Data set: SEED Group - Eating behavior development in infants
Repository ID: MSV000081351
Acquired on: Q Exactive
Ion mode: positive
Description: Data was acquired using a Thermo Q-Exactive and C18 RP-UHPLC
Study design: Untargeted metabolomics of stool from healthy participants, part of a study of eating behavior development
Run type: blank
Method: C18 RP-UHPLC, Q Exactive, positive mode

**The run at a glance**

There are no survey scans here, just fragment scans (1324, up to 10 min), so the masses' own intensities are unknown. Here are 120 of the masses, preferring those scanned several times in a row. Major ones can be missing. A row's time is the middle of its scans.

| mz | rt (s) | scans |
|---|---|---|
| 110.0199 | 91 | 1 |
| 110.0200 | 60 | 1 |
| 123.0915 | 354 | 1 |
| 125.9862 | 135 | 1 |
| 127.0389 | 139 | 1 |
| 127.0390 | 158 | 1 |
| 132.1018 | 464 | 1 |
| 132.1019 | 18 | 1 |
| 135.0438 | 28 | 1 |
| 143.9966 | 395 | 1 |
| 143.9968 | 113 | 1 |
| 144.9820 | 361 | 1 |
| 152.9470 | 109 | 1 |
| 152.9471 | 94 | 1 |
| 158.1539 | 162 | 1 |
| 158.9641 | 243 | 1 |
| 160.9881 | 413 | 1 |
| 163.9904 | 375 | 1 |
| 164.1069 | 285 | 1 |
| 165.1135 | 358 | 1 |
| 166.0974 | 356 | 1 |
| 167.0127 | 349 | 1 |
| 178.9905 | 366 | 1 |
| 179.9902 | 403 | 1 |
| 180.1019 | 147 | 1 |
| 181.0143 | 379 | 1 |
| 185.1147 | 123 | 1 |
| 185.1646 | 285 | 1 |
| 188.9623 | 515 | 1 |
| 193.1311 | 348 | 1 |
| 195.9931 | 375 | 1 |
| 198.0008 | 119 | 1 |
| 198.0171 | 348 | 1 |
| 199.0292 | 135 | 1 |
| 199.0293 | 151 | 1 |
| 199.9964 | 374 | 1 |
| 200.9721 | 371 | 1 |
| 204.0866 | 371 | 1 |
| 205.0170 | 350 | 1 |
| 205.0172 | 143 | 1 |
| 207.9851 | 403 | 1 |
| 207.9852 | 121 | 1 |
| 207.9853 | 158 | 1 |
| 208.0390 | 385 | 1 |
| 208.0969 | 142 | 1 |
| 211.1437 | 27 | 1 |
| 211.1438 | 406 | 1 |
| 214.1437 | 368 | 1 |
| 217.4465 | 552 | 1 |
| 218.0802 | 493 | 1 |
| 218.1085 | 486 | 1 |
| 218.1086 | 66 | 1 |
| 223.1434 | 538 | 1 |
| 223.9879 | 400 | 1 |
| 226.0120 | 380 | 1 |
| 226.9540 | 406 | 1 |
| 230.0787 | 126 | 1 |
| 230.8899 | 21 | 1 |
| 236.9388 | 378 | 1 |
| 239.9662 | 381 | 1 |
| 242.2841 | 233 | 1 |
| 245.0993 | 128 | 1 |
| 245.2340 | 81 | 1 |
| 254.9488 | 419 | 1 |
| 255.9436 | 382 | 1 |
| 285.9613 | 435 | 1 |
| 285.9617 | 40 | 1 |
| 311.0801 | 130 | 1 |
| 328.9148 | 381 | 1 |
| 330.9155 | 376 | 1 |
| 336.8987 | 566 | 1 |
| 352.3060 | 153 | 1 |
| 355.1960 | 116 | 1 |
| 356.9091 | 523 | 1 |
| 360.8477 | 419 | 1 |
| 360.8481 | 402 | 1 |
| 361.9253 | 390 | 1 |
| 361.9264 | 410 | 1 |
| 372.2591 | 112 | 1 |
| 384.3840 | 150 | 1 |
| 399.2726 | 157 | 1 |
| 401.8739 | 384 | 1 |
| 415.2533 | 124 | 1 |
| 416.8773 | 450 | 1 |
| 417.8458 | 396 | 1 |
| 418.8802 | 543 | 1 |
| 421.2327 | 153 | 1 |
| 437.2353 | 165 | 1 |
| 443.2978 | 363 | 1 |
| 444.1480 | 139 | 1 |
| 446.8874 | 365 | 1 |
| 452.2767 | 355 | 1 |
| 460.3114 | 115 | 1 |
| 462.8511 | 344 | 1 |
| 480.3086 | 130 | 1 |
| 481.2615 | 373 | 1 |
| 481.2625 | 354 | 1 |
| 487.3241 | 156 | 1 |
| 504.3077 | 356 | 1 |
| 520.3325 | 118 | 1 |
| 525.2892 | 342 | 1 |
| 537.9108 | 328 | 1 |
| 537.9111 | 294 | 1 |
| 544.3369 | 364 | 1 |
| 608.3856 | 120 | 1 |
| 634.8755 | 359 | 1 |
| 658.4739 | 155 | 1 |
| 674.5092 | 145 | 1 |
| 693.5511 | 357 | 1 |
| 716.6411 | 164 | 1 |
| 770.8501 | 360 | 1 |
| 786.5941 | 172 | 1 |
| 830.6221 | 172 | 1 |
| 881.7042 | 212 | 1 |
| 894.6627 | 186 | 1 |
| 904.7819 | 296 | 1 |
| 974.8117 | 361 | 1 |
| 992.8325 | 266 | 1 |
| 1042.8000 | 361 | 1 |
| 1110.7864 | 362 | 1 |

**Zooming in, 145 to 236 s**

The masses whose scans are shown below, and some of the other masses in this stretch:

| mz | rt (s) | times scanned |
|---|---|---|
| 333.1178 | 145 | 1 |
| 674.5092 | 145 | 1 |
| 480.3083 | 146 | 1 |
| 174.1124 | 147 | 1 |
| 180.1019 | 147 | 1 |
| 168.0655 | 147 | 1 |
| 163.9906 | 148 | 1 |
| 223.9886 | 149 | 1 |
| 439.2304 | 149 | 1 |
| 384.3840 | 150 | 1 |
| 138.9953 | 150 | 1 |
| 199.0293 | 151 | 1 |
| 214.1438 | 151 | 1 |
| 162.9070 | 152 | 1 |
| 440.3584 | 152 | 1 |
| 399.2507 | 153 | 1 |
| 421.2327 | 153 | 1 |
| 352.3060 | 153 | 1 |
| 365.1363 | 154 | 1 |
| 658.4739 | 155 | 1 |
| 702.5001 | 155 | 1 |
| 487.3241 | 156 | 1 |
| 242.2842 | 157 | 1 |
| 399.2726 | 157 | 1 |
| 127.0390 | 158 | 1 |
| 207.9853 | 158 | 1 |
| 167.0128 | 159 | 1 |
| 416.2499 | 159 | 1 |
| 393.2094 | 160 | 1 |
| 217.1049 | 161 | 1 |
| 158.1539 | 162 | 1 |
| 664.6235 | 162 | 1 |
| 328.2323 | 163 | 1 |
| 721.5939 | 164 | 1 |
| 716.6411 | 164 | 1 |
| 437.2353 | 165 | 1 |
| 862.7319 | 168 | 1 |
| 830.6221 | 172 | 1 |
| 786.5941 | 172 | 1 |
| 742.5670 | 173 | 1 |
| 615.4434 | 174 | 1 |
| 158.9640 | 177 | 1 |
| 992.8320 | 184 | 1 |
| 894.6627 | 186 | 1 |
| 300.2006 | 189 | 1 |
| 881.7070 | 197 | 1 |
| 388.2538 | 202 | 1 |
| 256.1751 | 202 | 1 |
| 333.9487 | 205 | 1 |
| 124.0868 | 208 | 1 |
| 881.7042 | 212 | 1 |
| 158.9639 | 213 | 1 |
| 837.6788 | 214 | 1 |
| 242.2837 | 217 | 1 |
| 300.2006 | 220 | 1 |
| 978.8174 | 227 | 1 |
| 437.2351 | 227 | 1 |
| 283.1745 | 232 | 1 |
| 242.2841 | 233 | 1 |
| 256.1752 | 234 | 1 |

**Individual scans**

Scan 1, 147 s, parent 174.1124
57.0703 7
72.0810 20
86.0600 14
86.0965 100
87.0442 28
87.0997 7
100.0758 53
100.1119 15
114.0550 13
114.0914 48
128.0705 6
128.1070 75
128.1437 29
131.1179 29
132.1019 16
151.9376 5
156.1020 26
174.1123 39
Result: C8H16NO3+; most likely C8H15NO3 as [M+H]+. No structure assigned. Estimated probability 0.99. Class: Carboxylic acids and derivatives.
Structure candidates for C8H15NO3 [M+H]+, most likely first:
  N-acetyl-l-leucine, CC(=O)NC(CC(C)C)C(=O)O, p=0.30
  N-Acetyl-allo-isoleucine, CCC(C)C(NC(C)=O)C(=O)O, p=0.07
  N-acetyl-d-norleucine, CCCCC(NC(C)=O)C(=O)O, p=0.04
  other, p=0.59
Assigned peaks:
  57.0703 = C4H9+
  72.0810 = C4H10N+
  86.0600 = C4H8NO+
  86.0965 = C5H12N+
  87.0442 = C4H7O2+
  100.0758 = C5H10NO+
  100.1119 = C6H14N+
  114.0550 = C5H8NO2+
  114.0914 = C6H12NO+
  128.0705 = C6H10NO2+
  128.1070 = C7H14NO+
  132.1019 = C6H14NO2+
  156.1020 = C8H14NO2+
  174.1123 = C8H16NO3+ (precursor)

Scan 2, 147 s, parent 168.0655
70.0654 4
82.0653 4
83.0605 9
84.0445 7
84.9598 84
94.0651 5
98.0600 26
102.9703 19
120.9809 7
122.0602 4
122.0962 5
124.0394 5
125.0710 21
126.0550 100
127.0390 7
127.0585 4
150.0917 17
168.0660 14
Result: Ion formula C8H10NO3+; adduct and structure open.

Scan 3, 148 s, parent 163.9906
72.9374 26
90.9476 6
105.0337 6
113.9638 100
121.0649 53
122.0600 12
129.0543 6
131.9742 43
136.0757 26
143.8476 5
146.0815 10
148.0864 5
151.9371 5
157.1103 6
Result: Reads as iron adduct ion (FeC5H6N3+). Estimated probability 0.76.

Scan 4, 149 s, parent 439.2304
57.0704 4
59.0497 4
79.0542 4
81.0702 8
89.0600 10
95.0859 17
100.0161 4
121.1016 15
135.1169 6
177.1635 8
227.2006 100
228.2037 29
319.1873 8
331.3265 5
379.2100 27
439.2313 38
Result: C21H36NaO8+; most likely C21H36O8 as [M+Na]+. No structure assigned. Estimated probability 0.74.
Assigned peaks:
  57.0704 = C4H9+
  59.0497 = C3H7O+
  79.0542 = C6H7+
  81.0702 = C6H9+
  89.0600 = C4H9O2+
  95.0859 = C7H11+
  121.1016 = C9H13+
  135.1169 = C10H15+
  177.1635 = C13H21+
  227.2006 = C14H27O2+
  319.1873 = C17H28NaO4+
  379.2100 = C19H32NaO6+
  439.2313 = C21H36NaO8+ (precursor)

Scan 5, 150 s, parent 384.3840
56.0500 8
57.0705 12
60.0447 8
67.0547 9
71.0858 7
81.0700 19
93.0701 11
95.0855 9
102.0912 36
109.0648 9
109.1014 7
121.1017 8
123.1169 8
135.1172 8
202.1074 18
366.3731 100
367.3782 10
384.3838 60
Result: Ion formula probably C24H50NO2+. Estimated probability 0.85.
Assigned peaks:
  56.0500 = C3H6N+
  57.0705 = C4H9+
  60.0447 = C2H6NO+
  67.0547 = C5H7+
  71.0858 = C5H11+
  81.0700 = C6H9+
  93.0701 = C7H9+
  95.0855 = C7H11+
  102.0912 = C5H12NO+
  109.0648 = C7H9O+
  109.1014 = C8H13+
  121.1017 = C9H13+
  123.1169 = C9H15+
  135.1172 = C10H15+
  366.3731 = C24H48NO+
  384.3838 = C24H50NO2+ (precursor)

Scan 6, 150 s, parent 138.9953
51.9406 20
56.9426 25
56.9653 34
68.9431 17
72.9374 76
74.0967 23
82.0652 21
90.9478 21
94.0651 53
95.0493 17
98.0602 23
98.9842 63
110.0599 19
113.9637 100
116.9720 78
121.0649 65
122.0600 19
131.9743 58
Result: Reads as iron adduct ion (FeC4H7N2+). Estimated probability 0.95.

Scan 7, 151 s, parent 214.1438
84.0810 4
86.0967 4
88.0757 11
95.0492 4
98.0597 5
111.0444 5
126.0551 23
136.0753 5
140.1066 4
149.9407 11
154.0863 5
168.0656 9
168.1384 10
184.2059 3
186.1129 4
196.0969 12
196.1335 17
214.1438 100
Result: Ion formula C11H20NO3+; adduct and structure open. Estimated probability 0.99.
Assigned peaks:
  84.0810 = C5H10N+
  86.0967 = C5H12N+
  88.0757 = C4H10NO+
  95.0492 = C6H7O+
  98.0597 = C5H8NO+
  111.0444 = C6H7O2+
  126.0551 = C6H8NO2+
  136.0753 = C8H10NO+
  140.1066 = C8H14NO+
  154.0863 = C8H12NO2+
  168.1384 = C10H18NO+
  186.1129 = C9H16NO3+
  196.1335 = C11H18NO2+
  214.1438 = C11H20NO3+ (precursor)

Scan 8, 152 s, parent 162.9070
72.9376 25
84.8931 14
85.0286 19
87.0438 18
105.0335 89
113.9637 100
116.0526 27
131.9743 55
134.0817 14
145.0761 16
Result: Reads as inorganic or metal-containing ion. This scan alone may not settle the call. Estimated probability 0.77.

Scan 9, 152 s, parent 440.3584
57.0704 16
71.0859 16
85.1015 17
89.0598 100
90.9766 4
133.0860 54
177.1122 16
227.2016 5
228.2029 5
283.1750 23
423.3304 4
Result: [M+NH4]+ of C22H46O7; a weak lead is CCCCCCCCCCOCCOCCOCCOCCOCCOCCO or something close to it. Estimated probability 0.61. Class: Organooxygen compounds.
Assigned peaks:
  57.0704 = C4H9+
  71.0859 = C5H11+
  85.1015 = C6H13+
  89.0598 = C4H9O2+
  133.0860 = C6H13O3+
  177.1122 = C8H17O4+
  227.2016 = C14H27O2+
  283.1750 = C12H27O7+
  423.3304 = C22H47O7+

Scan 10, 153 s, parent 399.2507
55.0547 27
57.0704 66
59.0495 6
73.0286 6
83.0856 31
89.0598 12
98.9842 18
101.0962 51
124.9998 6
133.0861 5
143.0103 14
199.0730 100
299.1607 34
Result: [M+H]+ of C18H39O7P: Tri(butoxyethyl)phosphate, CCCCOCCOP(=O)(OCCOCCCC)OCCOCCCC, or an isomer much like it. Estimated probability 0.96.
Structure candidates for C18H39O7P [M+H]+, most likely first:
  Tri(butoxyethyl)phosphate, CCCCOCCOP(=O)(OCCOCCCC)OCCOCCCC, p=0.48
  other, p=0.52
Assigned peaks:
  55.0547 = C4H7+
  57.0704 = C4H9+
  59.0495 = C3H7O+
  73.0286 = C3H5O2+
  83.0856 = C6H11+
  89.0598 = C4H9O2+
  98.9842 = H4O4P+
  101.0962 = C6H13O+
  124.9998 = C2H6O4P+
  133.0861 = C6H13O3+
  143.0103 = C2H8O5P+
  199.0730 = C6H16O5P+
  299.1607 = C12H28O6P+

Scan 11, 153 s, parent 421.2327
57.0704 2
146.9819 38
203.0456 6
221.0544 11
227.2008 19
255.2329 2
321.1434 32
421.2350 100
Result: Comes out with scan 10, and the two masses fit one molecule, C18H39O7P, as [M+H]+ there and [M+Na]+ here. That would make the ion C18H39NaO7P+.
Assigned peaks:
  57.0704 = C4H9+
  146.9819 = C2H5NaO4P+
  221.0544 = C6H15NaO5P+
  227.2008 = C14H27O2+
  255.2329 = C16H31O2+
  321.1434 = C12H27NaO6P+
  421.2350 = C18H39NaO7P+ (precursor)

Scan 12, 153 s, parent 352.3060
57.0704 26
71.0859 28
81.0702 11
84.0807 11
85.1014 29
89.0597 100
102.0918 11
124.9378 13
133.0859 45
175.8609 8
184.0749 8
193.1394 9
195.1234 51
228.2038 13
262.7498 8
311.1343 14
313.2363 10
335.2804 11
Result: [M+NH4]+ of C18H38O5; a weak lead is 2-[2-[2-(2-decoxyethoxy)ethoxy]ethoxy]ethanol, CCCCCCCCCCOCCOCCOCCOCCO or something close to it. Estimated probability 0.54. Class: Organooxygen compounds.
Assigned peaks:
  57.0704 = C4H9+
  71.0859 = C5H11+
  81.0702 = C6H9+
  85.1014 = C6H13+
  195.1234 = C8H19O5+
  335.2804 = C18H39O5+

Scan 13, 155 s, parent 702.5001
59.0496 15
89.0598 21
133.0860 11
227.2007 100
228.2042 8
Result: C34H72NO13+; most likely C34H68O13 as [M+NH4]+. No structure assigned. Estimated probability 0.96. Class: Fatty Acyls.
Structure candidates for C34H68O13 [M+NH4]+, most likely first:
  CCCCCCCCCCCC(=O)OCCOCCOCCOCCOCCOCCOCCOCCOCCOCCOCCO, p=0.58
  other, p=0.42
Assigned peaks:
  59.0496 = C3H7O+
  89.0598 = C4H9O2+
  133.0860 = C6H13O3+
  227.2007 = C14H27O2+

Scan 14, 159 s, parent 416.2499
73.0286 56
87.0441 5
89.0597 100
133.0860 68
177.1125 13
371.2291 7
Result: C17H38NO10+; most likely C17H34O10 as [M+NH4]+. No structure assigned. Estimated probability 0.90. Class: Carboxylic acids and derivatives.
Structure candidates for C17H34O10 [M+NH4]+, most likely first:
  O=COCCOCCOCCOCCOCCOCCOCCOCCO (in silico), p=0.21
  other, p=0.79
Assigned peaks:
  73.0286 = C3H5O2+
  87.0441 = C4H7O2+
  89.0597 = C4H9O2+
  133.0860 = C6H13O3+
  177.1125 = C8H17O4+
  371.2291 = C16H35O9+

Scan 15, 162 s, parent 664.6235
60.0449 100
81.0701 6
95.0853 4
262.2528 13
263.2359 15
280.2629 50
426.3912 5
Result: Ion formula C42H82NO4+; adduct and structure open. Estimated probability 0.97.
Assigned peaks:
  60.0449 = C2H6NO+
  81.0701 = C6H9+
  95.0853 = C7H11+
  262.2528 = C18H32N+
  263.2359 = C18H31O+
  280.2629 = C18H34NO+

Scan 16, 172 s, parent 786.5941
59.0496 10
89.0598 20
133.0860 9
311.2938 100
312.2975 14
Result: C40H84NO13+; most likely C40H80O13 as [M+NH4]+. No structure assigned. Estimated probability 0.96. Class: Fatty Acyls.
Structure candidates for C40H80O13 [M+NH4]+, most likely first:
  CCCCCCCCCCCCCCCCCC(=O)OCCOCCOCCOCCOCCOCCOCCOCCOCCOCCOCCO, p=0.55
  other, p=0.45
Assigned peaks:
  59.0496 = C3H7O+
  89.0598 = C4H9O2+
  133.0860 = C6H13O3+
  311.2938 = C20H39O2+

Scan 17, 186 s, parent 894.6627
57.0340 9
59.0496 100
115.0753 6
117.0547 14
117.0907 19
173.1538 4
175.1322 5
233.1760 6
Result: Low-mass fragments fit 117.0547 C5H9O3+, 115.0753 C6H11O2+, 59.0496 C3H7O+, 57.0340 C3H5O+.

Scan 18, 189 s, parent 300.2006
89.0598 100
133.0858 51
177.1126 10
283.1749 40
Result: [M+NH4]+ of C12H26O7: Hexaethylene glycol, OCCOCCOCCOCCOCCOCCO. Estimated probability 0.93. Class: Organooxygen compounds.
Structure candidates for C12H26O7 [M+NH4]+, most likely first:
  Hexaethylene glycol, OCCOCCOCCOCCOCCOCCO, p=0.93
  other, p=0.07
Assigned peaks:
  89.0598 = C4H9O2+ (piece *CCOCCO)
  133.0858 = C6H13O3+ (piece *CCOCCOCCO)
  283.1749 = C12H27O7+

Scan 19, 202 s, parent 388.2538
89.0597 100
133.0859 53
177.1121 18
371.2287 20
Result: [M+NH4]+ of C16H34O9: Octaethylene glycol, OCCOCCOCCOCCOCCOCCOCCOCCO. Estimated probability 0.90. Class: Organooxygen compounds.
Structure candidates for C16H34O9 [M+NH4]+, most likely first:
  Octaethylene glycol, OCCOCCOCCOCCOCCOCCOCCOCCO, p=0.90
  other, p=0.10
Assigned peaks:
  89.0597 = C4H9O2+ (piece *CCOCCO)
  133.0859 = C6H13O3+ (piece *CCOCCOCCO)
  177.1121 = C8H17O4+ (piece *CCOCCOCCOCCO)
  371.2287 = C16H35O9+

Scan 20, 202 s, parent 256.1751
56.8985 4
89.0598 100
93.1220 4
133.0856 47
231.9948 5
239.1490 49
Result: [M+NH4]+ of C10H22O6; probably pentaethylene glycol, OCCOCCOCCOCCOCCO or a near isomer. Estimated probability 0.74. Class: Organooxygen compounds.
Structure candidates for C10H22O6 [M+NH4]+, most likely first:
  pentaethylene glycol, OCCOCCOCCOCCOCCO, p=0.45
  other, p=0.55
Assigned peaks:
  89.0598 = C4H9O2+
  133.0856 = C6H13O3+
  239.1490 = C10H23O6+

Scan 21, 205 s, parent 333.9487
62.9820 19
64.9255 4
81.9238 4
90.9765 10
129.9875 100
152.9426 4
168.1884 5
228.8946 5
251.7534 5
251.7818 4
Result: Reads as inorganic or metal-containing ion. Estimated probability 0.80.

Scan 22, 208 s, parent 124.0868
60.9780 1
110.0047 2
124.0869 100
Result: Ion formula C6H10N3+; adduct and structure open. This scan alone may not settle the call.

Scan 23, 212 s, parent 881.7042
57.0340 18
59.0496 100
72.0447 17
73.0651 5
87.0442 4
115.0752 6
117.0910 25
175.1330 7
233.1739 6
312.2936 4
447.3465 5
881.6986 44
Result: Low-mass fragments fit 117.0910 C6H13O2+, 73.0651 C4H9O+, 72.0447 C3H6NO+, 59.0496 C3H7O+, 57.0340 C3H5O+.

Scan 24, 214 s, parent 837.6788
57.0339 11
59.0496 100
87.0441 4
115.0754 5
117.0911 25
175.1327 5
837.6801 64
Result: Low-mass fragments fit 117.0911 C6H13O2+, 59.0496 C3H7O+, 57.0339 C3H5O+.

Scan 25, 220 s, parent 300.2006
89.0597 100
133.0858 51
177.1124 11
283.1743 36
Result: [M+NH4]+ of C12H26O7: Hexaethylene glycol, OCCOCCOCCOCCOCCOCCO. Estimated probability 0.95. Class: Organooxygen compounds.
Structure candidates for C12H26O7 [M+NH4]+, most likely first:
  Hexaethylene glycol, OCCOCCOCCOCCOCCOCCO, p=0.95
  other, p=0.05
Assigned peaks:
  89.0597 = C4H9O2+ (piece *CCOCCO)
  133.0858 = C6H13O3+ (piece *CCOCCOCCO)
  283.1743 = C12H27O7+

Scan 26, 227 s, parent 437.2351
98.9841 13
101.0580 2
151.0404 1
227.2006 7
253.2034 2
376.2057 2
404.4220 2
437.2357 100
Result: [M+Na]+ of C18H38O10, probably Nonaethylene glycol, OCCOCCOCCOCCOCCOCCOCCOCCOCCO. Estimated probability 0.79. Class: Organooxygen compounds. This ion alone may not settle the call.
Assigned peaks:
  227.2006 = C14H27O2+
  437.2357 = C18H38NaO10+ (precursor)

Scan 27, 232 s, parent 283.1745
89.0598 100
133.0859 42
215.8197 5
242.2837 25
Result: [M+H]+ of C12H26O7: Hexaethylene glycol, OCCOCCOCCOCCOCCOCCO. Estimated probability 0.91. Class: Organooxygen compounds.
Structure candidates for C12H26O7 [M+H]+, most likely first:
  Hexaethylene glycol, OCCOCCOCCOCCOCCOCCO, p=0.91
  other, p=0.09
Assigned peaks:
  89.0598 = C4H9O2+ (piece *CCOCCO)
  133.0859 = C6H13O3+ (piece *CCOCCOCCO)

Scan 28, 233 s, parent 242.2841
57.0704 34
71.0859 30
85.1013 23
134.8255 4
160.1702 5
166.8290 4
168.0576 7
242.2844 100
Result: Ion formula C16H36N+; adduct and structure open. Estimated probability 1.00. Class: Organonitrogen compounds.
Assigned peaks:
  57.0704 = C4H9+
  71.0859 = C5H11+
  85.1013 = C6H13+
  242.2844 = C16H36N+ (precursor)

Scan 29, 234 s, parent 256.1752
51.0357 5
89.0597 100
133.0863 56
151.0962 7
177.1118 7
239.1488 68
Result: [M+NH4]+ of C10H22O6; probably pentaethylene glycol, OCCOCCOCCOCCOCCO or a near isomer. Estimated probability 0.75. Class: Organooxygen compounds.
Structure candidates for C10H22O6 [M+NH4]+, most likely first:
  pentaethylene glycol, OCCOCCOCCOCCOCCO, p=0.46
  other, p=0.54
Assigned peaks:
  89.0597 = C4H9O2+
  133.0863 = C6H13O3+
  151.0962 = C6H15O4+
  177.1118 = C8H17O4+
  239.1488 = C10H23O6+

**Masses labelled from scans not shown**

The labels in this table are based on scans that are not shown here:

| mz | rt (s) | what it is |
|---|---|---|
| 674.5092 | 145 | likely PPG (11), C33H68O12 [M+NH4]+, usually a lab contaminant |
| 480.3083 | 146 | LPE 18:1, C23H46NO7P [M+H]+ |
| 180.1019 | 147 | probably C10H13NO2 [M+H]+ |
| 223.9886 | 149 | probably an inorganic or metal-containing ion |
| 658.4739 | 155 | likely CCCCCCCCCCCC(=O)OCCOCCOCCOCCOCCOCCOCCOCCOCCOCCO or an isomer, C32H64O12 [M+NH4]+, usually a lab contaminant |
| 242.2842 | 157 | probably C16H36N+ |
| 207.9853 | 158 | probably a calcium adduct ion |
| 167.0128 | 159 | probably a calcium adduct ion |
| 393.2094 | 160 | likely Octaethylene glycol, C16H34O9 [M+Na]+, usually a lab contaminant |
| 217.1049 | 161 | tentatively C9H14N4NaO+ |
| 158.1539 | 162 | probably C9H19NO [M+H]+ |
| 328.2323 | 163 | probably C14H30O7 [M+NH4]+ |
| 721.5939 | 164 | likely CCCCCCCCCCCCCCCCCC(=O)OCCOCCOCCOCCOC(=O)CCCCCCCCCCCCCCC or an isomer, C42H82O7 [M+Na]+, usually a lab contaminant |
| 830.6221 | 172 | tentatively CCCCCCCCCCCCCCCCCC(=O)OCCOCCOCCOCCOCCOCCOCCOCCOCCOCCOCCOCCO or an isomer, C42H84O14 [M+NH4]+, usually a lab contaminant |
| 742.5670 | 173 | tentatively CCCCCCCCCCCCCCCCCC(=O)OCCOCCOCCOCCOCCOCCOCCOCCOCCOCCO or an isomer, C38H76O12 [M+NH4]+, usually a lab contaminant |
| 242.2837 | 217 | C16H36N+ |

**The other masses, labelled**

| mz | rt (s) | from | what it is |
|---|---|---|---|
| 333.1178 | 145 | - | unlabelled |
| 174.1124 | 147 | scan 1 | probably C8H15NO3 [M+H]+ |
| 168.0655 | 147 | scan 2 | probably C8H10NO3+ |
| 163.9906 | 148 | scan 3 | probably an iron adduct ion |
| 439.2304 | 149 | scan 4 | probably C21H36O8 [M+Na]+ |
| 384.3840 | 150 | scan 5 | tentatively C24H50NO2+ |
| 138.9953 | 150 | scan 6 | probably an iron adduct ion |
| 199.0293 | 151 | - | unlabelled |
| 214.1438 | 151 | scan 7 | C11H20NO3+ |
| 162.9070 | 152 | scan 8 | probably an inorganic or metal-containing ion |
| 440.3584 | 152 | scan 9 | tentatively CCCCCCCCCCOCCOCCOCCOCCOCCOCCO or an isomer, C22H46O7 [M+NH4]+, usually a lab contaminant |
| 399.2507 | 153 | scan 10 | Tri(butoxyethyl)phosphate or an isomer, C18H39O7P [M+H]+, usually a lab contaminant |
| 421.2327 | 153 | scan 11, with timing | probably [M+Na]+ of the molecule that gives 399.2507 (Tri(butoxyethyl)phosphate or an isomer), usually a lab contaminant |
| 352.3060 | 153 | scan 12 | tentatively 2-[2-[2-(2-decoxyethoxy)ethoxy]ethoxy]ethanol or an isomer, C18H38O5 [M+NH4]+, usually a lab contaminant |
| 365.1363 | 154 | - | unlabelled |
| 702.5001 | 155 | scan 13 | probably C34H68O13 [M+NH4]+ |
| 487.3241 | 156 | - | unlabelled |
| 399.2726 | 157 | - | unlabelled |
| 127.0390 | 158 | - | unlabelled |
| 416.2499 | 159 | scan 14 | probably C17H34O10 [M+NH4]+ |
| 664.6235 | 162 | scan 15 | C42H82NO4+ |
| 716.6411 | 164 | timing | probably [M+NH4]+ of the molecule that gives 721.5939 (C42H82O7), usually a lab contaminant |
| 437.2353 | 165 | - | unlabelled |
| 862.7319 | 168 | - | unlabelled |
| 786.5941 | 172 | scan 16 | probably C40H80O13 [M+NH4]+ |
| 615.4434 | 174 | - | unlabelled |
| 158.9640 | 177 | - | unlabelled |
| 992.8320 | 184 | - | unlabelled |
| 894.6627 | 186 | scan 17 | unlabelled |
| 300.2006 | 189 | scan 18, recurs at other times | Hexaethylene glycol, C12H26O7 [M+NH4]+, usually a lab contaminant (perhaps background, or a peak's tail) |
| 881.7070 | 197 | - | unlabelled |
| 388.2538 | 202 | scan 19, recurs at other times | Octaethylene glycol, C16H34O9 [M+NH4]+, usually a lab contaminant (perhaps background, or a peak's tail) |
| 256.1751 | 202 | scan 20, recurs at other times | likely pentaethylene glycol or an isomer, C10H22O6 [M+NH4]+, usually a lab contaminant (perhaps background, or a peak's tail) |
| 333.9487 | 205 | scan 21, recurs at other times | probably an inorganic or metal-containing ion (perhaps background, or a peak's tail) |
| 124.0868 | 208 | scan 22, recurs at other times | probably C6H10N3+ (perhaps background, or a peak's tail) |
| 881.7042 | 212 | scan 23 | unlabelled |
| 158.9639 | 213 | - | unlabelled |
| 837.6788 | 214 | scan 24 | unlabelled |
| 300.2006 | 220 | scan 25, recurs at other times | Hexaethylene glycol, C12H26O7 [M+NH4]+, usually a lab contaminant (perhaps background, or a peak's tail) |
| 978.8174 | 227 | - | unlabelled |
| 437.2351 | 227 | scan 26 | likely Nonaethylene glycol, C18H38O10 [M+Na]+, usually a lab contaminant |
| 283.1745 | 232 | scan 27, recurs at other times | Hexaethylene glycol, C12H26O7 [M+H]+, usually a lab contaminant (perhaps background, or a peak's tail) |
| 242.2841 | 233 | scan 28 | C16H36N+ |
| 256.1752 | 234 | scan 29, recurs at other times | likely pentaethylene glycol or an isomer, C10H22O6 [M+NH4]+, usually a lab contaminant (perhaps background, or a peak's tail) |

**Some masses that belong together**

- At 153 s, 2 masses probably come from one molecule, Tri(butoxyethyl)phosphate or an isomer (C18H39O7P), usually a lab contaminant: 399.2507 [M+H]+ and 421.2327 [M+Na]+.
- At 164 s, 2 masses probably come from one molecule, likely CCCCCCCCCCCCCCCCCC(=O)OCCOCCOCCOCCOC(=O)CCCCCCCCCCCCCCC or an isomer (C42H82O7), usually a lab contaminant: 721.5939 [M+Na]+ and 716.6411 [M+NH4]+.